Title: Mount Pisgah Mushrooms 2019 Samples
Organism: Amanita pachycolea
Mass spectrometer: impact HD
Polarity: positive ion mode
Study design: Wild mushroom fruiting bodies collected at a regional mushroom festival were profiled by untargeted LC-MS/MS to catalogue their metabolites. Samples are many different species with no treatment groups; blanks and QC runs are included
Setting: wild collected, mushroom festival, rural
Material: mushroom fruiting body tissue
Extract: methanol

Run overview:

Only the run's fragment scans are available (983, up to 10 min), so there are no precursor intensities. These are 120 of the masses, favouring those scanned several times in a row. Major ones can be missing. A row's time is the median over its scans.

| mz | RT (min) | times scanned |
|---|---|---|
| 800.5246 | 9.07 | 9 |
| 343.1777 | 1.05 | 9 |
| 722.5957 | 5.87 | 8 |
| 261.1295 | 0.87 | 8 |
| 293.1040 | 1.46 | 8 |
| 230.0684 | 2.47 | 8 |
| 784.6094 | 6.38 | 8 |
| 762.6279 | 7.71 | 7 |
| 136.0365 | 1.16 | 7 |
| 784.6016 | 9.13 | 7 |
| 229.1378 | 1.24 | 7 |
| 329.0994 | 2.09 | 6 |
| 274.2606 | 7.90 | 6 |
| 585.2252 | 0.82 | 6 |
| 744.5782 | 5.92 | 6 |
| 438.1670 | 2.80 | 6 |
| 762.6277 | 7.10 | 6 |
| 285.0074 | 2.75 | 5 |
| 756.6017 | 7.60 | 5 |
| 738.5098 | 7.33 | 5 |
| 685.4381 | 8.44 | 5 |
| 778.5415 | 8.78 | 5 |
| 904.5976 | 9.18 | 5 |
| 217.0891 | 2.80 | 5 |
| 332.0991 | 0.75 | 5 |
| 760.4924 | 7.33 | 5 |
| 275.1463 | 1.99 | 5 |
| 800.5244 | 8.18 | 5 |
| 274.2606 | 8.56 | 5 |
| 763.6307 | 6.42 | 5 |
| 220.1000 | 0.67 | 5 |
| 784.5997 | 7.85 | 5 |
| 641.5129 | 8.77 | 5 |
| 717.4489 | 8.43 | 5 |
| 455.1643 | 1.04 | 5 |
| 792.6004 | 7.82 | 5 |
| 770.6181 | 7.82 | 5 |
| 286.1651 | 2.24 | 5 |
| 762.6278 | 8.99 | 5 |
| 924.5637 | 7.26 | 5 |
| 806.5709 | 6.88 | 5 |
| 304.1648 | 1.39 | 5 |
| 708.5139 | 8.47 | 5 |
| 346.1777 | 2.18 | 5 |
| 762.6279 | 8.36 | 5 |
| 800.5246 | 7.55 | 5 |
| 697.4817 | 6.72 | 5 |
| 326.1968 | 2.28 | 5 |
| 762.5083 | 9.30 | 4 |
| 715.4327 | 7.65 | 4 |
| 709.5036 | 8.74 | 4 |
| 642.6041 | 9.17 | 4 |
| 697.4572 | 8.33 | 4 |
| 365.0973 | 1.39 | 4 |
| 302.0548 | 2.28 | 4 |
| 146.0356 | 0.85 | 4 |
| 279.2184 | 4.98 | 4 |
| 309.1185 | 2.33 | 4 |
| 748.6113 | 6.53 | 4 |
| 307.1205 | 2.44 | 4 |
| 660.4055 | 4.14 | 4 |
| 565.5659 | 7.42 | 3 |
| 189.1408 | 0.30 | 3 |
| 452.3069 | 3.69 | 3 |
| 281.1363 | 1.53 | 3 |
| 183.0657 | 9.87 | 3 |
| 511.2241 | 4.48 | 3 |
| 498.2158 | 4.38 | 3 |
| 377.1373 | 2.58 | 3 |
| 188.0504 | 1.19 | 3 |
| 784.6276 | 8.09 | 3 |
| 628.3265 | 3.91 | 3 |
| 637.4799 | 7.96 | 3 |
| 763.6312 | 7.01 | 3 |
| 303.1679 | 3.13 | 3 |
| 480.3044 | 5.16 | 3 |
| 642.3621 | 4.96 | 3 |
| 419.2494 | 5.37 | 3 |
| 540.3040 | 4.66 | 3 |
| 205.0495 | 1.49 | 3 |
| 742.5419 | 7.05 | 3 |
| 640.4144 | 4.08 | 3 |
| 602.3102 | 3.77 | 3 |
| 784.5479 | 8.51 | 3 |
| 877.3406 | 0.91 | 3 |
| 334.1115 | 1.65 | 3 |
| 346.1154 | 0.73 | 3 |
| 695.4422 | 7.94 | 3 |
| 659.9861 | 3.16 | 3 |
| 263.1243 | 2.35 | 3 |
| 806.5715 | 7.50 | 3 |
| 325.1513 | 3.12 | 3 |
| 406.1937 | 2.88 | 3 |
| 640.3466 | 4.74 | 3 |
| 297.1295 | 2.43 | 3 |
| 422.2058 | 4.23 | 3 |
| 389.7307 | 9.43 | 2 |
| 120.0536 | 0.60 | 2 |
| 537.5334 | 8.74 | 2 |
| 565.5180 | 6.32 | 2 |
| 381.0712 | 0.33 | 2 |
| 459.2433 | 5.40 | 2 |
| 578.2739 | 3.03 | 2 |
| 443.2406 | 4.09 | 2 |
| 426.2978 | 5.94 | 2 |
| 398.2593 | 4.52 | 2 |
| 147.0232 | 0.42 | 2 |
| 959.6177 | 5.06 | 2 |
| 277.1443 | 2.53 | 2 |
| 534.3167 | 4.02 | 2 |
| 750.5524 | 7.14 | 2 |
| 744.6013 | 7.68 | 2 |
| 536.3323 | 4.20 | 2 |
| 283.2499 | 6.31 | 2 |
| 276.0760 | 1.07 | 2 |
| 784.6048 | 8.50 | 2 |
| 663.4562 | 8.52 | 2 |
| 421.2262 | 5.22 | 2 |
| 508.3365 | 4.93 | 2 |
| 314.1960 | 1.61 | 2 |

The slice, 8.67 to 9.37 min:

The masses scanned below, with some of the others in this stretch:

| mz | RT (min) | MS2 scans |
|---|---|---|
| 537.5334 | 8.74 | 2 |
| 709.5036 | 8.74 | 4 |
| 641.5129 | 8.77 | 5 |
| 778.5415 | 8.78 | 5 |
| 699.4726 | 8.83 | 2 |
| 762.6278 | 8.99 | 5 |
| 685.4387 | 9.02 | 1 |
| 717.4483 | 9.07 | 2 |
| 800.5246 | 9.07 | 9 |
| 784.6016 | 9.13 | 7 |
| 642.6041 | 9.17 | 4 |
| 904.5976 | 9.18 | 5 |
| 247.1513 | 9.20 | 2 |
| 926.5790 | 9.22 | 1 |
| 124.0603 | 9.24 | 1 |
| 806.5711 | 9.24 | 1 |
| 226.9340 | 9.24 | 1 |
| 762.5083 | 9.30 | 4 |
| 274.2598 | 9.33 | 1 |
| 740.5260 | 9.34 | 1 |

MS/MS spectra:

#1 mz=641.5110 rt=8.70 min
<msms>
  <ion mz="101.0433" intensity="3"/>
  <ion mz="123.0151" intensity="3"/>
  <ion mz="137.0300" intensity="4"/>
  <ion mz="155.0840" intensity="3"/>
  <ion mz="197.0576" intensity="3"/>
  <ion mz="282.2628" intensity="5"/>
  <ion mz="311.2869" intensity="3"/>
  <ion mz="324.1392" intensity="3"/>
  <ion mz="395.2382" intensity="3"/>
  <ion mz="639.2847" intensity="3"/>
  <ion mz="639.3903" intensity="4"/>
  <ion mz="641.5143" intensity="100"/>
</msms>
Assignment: Best ion formula, uncertain: C39H70NaO5+. This scan alone may not settle the call.

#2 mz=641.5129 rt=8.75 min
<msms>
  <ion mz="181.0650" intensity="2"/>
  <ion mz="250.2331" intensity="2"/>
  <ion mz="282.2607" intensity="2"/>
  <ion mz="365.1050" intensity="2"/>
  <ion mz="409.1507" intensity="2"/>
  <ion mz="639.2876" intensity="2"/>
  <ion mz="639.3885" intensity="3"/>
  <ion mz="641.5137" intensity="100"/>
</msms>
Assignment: Best ion formula, uncertain: C39H70NaO5+. This scan alone may not settle the call.

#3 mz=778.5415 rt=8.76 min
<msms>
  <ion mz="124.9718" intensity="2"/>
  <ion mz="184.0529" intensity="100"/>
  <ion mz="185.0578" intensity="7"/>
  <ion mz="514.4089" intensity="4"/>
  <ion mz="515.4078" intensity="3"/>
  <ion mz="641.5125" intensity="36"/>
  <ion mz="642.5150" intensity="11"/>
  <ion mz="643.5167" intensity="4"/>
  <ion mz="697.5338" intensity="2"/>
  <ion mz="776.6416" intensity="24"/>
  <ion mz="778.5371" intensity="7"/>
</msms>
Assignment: A weak lead: PC 36:6, C44H76NO8P, [M+H]+. This ion alone may not settle the call. Confidence 0.63.

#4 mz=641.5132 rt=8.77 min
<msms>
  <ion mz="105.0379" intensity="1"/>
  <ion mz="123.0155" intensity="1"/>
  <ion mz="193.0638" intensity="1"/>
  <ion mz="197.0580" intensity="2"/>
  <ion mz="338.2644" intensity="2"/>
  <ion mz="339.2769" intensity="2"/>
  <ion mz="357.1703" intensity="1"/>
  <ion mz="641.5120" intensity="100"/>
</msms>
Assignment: Best ion formula, uncertain: C39H70NaO5+. This scan alone may not settle the call.

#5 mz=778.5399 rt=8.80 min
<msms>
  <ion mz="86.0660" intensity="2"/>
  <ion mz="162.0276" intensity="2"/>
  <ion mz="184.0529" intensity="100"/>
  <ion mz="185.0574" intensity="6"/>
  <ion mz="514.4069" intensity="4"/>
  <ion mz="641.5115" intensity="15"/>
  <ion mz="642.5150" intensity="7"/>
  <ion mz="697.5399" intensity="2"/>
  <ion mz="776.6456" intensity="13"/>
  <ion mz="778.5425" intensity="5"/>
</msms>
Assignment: A weak lead: PC 36:6, C44H76NO8P, [M+H]+. This ion alone may not settle the call. Confidence 0.62.

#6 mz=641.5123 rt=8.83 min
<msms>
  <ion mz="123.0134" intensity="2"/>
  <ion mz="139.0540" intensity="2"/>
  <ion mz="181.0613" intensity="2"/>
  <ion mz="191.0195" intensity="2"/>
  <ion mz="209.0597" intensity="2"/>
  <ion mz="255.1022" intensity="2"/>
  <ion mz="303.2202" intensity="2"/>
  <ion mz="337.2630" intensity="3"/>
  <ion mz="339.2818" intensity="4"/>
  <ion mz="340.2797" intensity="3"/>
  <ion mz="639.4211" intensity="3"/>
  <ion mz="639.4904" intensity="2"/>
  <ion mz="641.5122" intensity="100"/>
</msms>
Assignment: Best ion formula, uncertain: C39H70NaO5+. This scan alone may not settle the call.

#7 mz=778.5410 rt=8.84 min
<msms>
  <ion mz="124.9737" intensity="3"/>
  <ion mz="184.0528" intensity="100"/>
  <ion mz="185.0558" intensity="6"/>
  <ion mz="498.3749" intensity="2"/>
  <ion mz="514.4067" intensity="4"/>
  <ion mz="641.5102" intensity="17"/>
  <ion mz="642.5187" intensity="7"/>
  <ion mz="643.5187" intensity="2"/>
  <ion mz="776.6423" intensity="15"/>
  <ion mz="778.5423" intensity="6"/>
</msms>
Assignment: A weak lead: PC 36:6, C44H76NO8P, [M+H]+. This ion alone may not settle the call. Confidence 0.64.

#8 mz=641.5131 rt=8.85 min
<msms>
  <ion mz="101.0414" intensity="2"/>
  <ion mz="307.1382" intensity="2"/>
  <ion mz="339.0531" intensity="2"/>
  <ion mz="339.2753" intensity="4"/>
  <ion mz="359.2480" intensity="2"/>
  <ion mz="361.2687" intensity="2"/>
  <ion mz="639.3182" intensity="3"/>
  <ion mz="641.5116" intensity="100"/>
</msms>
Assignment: Best ion formula, uncertain: C39H70NaO5+. This scan alone may not settle the call.

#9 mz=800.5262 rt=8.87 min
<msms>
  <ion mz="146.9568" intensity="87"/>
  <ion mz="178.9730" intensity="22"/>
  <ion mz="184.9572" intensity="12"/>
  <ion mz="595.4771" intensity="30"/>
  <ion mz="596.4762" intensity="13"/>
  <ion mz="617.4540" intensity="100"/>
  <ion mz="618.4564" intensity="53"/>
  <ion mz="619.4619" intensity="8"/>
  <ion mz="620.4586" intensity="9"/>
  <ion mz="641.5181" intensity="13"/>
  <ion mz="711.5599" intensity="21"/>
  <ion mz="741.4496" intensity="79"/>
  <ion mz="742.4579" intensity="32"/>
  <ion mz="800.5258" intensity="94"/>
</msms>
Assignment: Neutral losses: C3H9N to 741.4496.

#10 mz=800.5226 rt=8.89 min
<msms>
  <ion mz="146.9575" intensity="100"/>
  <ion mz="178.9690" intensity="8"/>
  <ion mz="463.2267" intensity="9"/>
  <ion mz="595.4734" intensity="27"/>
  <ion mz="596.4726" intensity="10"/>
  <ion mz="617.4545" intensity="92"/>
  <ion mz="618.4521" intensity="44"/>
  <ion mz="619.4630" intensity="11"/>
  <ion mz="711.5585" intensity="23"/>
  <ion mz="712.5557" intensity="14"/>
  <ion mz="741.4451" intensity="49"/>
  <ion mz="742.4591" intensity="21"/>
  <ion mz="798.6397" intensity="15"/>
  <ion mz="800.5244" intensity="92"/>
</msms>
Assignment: Neutral losses: C3H9N to 741.4451. Best ion formula, uncertain: C44H76NNaO8P+. Confidence 0.71.

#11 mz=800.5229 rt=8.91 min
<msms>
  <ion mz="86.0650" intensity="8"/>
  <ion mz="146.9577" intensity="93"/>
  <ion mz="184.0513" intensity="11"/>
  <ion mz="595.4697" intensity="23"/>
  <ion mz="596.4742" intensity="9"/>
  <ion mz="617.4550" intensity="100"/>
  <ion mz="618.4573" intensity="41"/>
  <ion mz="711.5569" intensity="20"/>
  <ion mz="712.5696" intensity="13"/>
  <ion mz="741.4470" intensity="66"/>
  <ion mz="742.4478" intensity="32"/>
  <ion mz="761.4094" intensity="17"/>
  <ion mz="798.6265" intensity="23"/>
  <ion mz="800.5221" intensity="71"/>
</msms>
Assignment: Neutral losses: C3H9N to 741.4470. Best ion formula, uncertain: C44H76NNaO8P+. Confidence 0.71. Likely class: Glycerophospholipids.

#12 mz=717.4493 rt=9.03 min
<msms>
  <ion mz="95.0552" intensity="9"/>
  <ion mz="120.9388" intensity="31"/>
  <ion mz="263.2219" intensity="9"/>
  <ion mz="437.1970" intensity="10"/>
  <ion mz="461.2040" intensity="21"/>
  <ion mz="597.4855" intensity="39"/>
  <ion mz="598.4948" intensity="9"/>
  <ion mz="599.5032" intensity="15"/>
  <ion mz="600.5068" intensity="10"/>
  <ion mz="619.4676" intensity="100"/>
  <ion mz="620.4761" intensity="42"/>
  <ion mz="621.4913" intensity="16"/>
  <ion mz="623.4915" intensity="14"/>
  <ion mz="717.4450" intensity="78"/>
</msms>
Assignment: Likely the lipid PA 36:5 (C39H67O8P, [M+Na]+). Confidence 0.78.

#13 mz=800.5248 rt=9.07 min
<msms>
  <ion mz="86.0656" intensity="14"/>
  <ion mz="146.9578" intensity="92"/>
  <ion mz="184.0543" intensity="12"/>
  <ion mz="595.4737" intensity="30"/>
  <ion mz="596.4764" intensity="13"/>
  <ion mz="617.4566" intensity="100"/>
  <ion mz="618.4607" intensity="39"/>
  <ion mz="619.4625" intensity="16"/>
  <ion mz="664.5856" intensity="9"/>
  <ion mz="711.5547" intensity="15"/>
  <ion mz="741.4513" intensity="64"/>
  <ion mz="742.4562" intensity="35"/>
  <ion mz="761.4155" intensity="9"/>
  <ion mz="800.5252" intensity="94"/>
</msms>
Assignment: Neutral losses: C3H9N to 741.4513. Best ion formula, uncertain: C44H76NNaO8P+. Confidence 0.71.

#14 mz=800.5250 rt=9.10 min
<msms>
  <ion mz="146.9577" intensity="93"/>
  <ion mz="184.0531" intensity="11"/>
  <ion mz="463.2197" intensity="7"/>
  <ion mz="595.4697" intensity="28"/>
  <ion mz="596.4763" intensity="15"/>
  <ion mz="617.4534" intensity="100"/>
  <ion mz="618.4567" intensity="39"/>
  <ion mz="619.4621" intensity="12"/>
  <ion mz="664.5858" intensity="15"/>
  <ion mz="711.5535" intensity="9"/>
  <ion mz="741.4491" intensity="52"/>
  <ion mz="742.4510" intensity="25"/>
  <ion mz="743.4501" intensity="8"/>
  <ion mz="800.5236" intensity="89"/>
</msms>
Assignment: Neutral losses: C3H9N to 741.4491. Best ion formula, uncertain: C44H76NNaO8P+. Confidence 0.71.

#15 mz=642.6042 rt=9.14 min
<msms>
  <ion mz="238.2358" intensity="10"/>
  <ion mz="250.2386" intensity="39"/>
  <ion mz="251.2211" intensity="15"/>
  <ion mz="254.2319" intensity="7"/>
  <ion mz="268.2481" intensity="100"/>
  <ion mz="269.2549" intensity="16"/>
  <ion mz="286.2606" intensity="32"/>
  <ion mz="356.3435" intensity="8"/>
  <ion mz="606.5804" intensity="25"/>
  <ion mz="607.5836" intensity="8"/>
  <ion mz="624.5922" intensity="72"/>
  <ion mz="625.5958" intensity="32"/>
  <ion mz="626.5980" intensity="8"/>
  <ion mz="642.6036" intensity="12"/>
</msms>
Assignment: Neutral losses: H2O to 624.5922, 2 H2O to 606.5804.

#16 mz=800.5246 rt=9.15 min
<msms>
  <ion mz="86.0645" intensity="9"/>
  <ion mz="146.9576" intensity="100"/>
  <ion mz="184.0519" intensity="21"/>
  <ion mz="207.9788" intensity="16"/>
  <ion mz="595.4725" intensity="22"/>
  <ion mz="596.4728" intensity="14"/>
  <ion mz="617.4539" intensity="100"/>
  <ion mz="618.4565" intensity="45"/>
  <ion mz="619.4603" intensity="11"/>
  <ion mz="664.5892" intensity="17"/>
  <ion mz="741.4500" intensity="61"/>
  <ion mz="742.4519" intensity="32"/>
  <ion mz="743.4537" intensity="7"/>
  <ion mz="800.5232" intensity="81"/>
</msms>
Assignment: Neutral losses: C3H9N to 741.4500. Best ion formula, uncertain: C44H76NNaO8P+. Confidence 0.71.

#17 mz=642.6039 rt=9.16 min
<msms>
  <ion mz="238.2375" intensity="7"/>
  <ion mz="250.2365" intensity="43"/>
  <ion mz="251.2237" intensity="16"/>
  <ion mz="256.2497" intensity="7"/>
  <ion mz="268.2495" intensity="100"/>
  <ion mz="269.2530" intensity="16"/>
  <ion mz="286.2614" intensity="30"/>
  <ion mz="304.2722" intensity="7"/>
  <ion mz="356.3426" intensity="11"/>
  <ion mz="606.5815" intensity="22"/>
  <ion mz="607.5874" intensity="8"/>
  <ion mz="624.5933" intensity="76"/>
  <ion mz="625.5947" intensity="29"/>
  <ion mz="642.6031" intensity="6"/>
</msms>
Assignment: Neutral losses: H2O to 624.5933, 2 H2O to 606.5815.

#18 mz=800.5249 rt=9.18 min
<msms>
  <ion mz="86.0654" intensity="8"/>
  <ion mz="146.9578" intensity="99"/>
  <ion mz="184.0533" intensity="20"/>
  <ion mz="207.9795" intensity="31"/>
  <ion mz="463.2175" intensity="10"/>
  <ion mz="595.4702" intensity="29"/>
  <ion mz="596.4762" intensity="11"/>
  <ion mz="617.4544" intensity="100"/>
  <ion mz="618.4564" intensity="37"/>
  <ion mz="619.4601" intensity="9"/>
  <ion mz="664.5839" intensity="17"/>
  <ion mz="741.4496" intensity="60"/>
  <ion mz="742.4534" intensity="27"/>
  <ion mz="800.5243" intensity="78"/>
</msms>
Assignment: Neutral losses: C3H9N to 741.4496. Best ion formula, uncertain: C44H76NNaO8P+. Confidence 0.71.

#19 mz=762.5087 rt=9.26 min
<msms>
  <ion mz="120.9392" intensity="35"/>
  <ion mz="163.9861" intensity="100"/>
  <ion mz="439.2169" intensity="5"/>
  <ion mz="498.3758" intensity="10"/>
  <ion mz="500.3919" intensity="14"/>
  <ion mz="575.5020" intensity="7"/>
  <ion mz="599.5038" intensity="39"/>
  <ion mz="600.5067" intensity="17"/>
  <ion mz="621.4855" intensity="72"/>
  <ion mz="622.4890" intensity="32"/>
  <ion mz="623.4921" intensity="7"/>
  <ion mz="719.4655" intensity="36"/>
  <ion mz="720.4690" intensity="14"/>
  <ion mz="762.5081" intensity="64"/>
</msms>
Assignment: Neutral losses: C2H8NO4P to 621.4855. Likely the lipid PE 36:4 (C41H74NO8P, [M+Na]+). This ion alone may not settle the call. Confidence 0.72.

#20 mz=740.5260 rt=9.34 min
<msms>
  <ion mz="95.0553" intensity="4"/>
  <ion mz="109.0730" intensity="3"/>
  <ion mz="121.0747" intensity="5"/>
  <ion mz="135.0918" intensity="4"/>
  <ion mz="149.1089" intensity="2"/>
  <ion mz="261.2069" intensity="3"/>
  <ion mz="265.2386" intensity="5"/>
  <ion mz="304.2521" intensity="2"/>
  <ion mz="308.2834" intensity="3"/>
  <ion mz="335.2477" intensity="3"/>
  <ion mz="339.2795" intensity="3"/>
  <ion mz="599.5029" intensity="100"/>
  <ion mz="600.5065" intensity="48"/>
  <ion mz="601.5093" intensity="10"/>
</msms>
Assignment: Elutes with scan 19, and together they fit one molecule, C41H74NO8P, as [M+Na]+ there and [M+H]+ here. [M+H]+ of PE 36:4, C41H74NO8P (rule-based lipid annotation).

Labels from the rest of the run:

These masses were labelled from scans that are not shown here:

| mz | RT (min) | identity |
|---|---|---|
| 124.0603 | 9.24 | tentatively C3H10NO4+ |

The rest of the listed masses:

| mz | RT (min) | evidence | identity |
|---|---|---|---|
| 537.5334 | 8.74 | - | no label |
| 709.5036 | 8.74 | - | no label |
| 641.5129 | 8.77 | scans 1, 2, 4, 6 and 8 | tentatively C39H70NaO5+ |
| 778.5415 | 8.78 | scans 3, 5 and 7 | tentatively PC 36:6, C44H76NO8P [M+H]+ |
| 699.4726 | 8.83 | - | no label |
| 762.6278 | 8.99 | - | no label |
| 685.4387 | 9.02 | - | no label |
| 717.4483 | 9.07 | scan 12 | likely PA 36:5, C39H67O8P [M+Na]+ |
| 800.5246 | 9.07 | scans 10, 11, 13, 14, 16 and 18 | tentatively C44H76NNaO8P+ |
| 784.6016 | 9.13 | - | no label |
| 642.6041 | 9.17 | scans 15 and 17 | no label |
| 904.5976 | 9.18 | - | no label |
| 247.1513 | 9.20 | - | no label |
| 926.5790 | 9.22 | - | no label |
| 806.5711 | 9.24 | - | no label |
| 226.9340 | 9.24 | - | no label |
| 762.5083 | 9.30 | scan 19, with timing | probably [M+Na]+ of the molecule that gives 740.5260 (PE 36:4) |
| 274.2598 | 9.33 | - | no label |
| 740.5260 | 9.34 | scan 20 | PE 36:4, C41H74NO8P [M+H]+ |

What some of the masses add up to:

- At 9.34 min, 2 masses probably come from one molecule, PE 36:4 (C41H74NO8P): 740.5260 [M+H]+ and 762.5083 [M+Na]+.